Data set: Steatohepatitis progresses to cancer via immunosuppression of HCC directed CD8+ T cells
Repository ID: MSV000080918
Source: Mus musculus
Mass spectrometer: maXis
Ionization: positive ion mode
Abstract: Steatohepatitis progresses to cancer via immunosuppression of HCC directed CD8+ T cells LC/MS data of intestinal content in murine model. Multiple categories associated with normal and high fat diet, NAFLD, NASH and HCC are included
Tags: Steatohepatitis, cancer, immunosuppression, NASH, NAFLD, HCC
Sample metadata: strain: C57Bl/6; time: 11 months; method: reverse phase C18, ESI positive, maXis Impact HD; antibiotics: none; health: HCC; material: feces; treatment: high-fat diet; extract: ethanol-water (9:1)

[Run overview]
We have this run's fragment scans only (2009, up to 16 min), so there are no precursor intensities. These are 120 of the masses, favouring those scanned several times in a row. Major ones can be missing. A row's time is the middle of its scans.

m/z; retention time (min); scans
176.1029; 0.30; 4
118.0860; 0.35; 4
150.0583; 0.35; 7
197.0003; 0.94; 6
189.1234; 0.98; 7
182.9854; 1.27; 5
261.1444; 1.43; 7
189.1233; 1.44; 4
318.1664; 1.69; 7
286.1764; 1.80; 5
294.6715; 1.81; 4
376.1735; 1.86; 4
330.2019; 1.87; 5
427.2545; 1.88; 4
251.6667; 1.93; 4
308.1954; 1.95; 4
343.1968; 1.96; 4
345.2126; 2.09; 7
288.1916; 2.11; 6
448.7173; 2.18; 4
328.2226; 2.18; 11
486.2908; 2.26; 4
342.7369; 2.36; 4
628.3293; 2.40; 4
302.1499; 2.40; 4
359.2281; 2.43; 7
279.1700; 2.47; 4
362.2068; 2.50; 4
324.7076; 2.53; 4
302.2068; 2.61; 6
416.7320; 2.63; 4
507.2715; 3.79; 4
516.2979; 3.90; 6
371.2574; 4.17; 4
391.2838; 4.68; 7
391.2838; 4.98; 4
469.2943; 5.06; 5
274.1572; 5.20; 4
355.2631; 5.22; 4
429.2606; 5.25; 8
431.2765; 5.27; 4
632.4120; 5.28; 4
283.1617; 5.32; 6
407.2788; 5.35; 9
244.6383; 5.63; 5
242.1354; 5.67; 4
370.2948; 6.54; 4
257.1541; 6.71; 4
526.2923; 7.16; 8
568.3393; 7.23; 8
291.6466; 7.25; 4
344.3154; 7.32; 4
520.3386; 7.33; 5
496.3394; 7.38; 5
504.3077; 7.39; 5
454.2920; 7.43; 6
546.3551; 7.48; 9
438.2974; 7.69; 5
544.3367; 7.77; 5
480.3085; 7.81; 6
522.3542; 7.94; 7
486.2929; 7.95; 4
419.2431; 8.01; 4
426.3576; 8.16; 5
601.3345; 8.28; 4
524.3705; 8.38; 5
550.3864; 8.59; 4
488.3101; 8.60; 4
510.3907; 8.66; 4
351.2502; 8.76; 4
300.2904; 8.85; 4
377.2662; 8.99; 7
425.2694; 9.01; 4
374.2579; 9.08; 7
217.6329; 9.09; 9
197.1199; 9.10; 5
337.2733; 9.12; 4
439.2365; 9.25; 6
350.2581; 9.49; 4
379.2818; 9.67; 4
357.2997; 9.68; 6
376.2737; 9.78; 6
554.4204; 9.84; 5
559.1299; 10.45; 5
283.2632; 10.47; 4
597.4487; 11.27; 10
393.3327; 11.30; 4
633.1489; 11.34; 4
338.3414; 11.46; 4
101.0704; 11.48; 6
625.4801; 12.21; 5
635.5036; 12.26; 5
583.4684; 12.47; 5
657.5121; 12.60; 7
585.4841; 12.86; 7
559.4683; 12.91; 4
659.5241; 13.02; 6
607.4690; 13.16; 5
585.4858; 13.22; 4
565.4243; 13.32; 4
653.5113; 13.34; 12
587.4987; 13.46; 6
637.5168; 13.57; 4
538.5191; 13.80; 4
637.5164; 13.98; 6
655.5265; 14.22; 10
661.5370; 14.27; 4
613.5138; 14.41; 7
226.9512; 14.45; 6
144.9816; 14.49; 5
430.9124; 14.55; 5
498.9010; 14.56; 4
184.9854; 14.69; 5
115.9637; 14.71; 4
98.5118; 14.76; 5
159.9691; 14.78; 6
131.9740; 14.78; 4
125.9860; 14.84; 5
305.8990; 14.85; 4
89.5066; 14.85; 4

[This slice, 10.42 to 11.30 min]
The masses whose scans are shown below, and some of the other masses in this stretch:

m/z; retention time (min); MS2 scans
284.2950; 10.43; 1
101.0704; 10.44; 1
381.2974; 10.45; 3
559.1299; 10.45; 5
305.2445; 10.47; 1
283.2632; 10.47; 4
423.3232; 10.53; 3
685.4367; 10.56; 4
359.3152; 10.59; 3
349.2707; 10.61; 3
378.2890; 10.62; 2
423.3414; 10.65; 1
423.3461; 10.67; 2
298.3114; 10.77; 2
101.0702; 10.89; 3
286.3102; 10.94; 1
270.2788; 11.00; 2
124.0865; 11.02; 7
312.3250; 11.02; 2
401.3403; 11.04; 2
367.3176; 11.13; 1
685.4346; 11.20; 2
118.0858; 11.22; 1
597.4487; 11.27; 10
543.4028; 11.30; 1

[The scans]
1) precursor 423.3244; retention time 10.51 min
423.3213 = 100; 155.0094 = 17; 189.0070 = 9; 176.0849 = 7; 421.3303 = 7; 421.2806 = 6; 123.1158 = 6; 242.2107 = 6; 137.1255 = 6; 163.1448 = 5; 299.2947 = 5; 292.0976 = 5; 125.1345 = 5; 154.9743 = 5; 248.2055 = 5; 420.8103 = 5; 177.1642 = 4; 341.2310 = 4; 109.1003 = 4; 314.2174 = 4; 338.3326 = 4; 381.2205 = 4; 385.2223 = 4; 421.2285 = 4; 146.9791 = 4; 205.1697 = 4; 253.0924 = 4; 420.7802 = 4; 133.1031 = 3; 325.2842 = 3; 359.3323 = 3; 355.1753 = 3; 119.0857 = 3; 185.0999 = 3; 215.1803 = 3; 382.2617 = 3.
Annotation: Tentative composition C27H44NaO2+. Another ion of the same compound would help confirm this.

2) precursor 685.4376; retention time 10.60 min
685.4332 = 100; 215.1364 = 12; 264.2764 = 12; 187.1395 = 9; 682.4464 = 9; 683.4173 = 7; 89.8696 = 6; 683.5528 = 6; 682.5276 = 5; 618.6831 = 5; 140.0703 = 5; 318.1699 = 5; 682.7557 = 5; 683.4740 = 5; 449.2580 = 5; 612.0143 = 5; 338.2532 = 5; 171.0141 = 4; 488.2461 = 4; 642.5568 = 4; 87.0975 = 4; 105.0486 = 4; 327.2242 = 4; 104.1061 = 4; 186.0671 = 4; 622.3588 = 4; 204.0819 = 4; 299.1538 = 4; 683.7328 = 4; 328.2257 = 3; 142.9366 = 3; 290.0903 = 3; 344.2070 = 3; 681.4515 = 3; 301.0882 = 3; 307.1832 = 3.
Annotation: Tentative composition C42H63NaO4P+. Another ion of the same compound would help confirm this.

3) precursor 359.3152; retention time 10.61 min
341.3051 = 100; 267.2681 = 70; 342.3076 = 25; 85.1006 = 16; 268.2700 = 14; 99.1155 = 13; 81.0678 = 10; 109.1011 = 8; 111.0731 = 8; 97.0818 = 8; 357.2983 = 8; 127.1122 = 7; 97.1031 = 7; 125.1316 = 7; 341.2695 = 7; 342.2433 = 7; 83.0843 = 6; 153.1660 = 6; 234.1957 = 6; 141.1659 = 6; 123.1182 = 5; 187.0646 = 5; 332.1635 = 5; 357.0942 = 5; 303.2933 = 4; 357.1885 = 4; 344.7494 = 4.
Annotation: C21H43O4+; most likely C21H42O4 as [M+H]+. No structure assigned. This scan alone may not settle the call.
Assigned peaks:
- 341.3051 C21H41O3+ loss of H2O
- 267.2681 C18H35O+ loss of C3H8O3
- 127.1122 C8H15O+
- 125.1316 C9H17+
- 109.1011 C8H13+
- 85.1006 C6H13+
- 83.0843 C6H11+

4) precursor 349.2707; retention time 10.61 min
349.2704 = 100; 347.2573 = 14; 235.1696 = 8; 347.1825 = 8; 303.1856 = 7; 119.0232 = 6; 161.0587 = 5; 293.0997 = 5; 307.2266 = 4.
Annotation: The ion is C20H38NaO3+. Another ion of the same compound would help confirm this.

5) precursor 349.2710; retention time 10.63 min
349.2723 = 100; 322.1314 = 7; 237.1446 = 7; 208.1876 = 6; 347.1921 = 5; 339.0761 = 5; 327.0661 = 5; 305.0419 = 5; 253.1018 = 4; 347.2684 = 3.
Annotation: The ion is C20H38NaO3+. Another ion of the same compound would help confirm this.

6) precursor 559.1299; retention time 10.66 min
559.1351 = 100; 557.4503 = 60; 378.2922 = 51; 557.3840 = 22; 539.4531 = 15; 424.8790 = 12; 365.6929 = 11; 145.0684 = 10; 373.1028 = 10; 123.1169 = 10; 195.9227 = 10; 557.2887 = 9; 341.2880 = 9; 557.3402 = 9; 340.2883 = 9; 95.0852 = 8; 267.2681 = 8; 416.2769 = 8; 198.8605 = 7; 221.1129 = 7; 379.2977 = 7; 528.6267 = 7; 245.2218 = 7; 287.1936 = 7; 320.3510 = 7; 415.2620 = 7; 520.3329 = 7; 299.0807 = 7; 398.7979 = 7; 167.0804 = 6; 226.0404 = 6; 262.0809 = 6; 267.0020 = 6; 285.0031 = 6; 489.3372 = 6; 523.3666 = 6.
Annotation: Low-mass fragments fit 123.1169 C9H15+, 95.0852 C7H11+. No confident formula. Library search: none.

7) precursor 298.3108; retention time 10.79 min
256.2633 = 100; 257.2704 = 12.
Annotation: C19H40NO+; most likely C19H39NO as [M+H]+. No structure assigned.
Assigned peaks:
- 256.2633 C16H34NO+ loss of C3H6

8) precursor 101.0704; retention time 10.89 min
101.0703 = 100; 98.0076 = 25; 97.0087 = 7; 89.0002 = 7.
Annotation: The ion is C4H9N2O+. This scan alone may not settle the call.

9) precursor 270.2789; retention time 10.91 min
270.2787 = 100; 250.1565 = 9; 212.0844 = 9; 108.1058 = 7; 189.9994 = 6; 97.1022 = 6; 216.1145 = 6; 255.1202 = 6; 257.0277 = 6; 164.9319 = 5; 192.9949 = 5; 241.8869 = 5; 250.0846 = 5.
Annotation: Tentative composition C17H36NO+. This scan alone may not settle the call.

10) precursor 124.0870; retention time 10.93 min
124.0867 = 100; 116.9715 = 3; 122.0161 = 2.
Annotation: Tentative composition C6H10N3+. This scan alone may not settle the call.

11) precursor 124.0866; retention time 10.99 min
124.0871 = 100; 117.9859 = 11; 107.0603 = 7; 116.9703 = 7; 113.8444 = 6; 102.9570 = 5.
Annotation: C6H10N3+; most likely C6H9N3 as [M+H]+. No structure assigned.

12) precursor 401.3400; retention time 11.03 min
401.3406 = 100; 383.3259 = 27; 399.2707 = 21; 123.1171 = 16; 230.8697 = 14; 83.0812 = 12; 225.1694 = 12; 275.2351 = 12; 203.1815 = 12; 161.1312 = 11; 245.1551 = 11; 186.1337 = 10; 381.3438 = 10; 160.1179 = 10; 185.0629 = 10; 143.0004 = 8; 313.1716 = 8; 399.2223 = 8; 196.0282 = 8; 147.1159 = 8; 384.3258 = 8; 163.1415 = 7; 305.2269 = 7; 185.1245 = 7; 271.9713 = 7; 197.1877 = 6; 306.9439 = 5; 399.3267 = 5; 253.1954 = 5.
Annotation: The ion is C27H45O2+. This scan alone may not settle the call.

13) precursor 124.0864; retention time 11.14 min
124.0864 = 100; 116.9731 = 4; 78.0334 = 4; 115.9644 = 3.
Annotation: The ion is C6H10N3+. This scan alone may not settle the call.

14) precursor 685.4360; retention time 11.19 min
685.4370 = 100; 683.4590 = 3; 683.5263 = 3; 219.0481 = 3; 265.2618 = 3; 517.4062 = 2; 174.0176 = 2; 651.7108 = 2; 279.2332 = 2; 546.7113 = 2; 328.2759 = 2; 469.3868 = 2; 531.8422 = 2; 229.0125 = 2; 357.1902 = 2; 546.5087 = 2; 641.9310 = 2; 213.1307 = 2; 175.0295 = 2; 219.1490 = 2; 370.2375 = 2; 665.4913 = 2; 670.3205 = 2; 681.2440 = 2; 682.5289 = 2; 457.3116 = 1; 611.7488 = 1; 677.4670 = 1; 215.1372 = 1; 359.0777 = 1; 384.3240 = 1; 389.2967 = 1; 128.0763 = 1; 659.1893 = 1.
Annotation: The ion is C42H63NaO4P+. Another ion of the same compound would help confirm this.

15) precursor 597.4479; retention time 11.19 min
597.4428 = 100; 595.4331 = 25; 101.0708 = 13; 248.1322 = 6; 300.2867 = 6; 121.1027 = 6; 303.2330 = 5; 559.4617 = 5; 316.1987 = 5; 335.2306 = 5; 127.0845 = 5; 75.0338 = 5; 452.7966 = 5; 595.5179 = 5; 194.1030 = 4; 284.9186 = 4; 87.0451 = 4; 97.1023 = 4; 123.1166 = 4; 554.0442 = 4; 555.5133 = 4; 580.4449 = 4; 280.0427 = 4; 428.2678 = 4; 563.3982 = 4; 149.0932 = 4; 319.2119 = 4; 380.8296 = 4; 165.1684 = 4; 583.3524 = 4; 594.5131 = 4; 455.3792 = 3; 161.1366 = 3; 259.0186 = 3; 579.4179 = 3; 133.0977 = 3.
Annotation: Low-mass fragments fit 123.1166 C9H15+, 101.0708 C4H9N2O+. No confident formula. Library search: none.

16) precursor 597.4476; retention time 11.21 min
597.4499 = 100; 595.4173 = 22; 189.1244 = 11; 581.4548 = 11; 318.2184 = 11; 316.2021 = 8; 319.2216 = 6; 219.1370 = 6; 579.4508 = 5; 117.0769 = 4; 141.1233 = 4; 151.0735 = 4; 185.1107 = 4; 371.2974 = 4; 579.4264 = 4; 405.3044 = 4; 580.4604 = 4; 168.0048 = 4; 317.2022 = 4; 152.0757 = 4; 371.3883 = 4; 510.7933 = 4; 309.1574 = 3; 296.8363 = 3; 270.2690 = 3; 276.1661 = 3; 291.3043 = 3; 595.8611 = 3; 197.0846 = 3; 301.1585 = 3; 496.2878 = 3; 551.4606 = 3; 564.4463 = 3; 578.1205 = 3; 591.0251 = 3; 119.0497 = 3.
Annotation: Tentative composition C38H61O5+. This scan alone may not settle the call.

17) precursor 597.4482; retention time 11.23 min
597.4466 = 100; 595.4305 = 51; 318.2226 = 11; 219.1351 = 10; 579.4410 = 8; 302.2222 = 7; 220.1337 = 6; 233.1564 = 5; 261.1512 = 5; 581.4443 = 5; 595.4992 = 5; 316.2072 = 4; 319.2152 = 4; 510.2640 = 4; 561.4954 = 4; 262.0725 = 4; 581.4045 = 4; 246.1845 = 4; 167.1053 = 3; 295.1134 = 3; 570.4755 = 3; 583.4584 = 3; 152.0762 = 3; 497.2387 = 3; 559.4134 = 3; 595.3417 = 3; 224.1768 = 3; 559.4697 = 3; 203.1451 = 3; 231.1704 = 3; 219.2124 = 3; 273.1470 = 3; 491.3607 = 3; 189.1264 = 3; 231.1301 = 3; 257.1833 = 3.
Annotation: Tentative composition C38H61O5+. This scan alone may not settle the call.

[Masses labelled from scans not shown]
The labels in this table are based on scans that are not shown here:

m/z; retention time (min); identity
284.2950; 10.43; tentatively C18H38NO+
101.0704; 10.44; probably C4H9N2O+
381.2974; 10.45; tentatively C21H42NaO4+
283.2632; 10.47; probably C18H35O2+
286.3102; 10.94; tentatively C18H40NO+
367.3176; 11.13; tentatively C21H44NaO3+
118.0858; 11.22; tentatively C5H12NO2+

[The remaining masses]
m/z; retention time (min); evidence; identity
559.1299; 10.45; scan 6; unknown
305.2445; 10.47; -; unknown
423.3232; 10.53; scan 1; tentatively C27H44NaO2+
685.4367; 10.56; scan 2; tentatively C42H63NaO4P+
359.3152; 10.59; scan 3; probably C21H42O4 [M+H]+
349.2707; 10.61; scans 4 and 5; probably C20H38NaO3+
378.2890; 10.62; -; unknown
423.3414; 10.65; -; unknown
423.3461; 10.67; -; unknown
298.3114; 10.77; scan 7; probably C19H39NO [M+H]+
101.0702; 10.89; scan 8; probably C4H9N2O+
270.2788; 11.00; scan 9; tentatively C17H36NO+
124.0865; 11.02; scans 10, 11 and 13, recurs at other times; probably C6H9N3 [M+H]+ (perhaps background, or a peak's tail)
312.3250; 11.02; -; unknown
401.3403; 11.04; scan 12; probably C27H45O2+
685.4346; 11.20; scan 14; probably C42H63NaO4P+
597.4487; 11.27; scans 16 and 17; tentatively C38H61O5+
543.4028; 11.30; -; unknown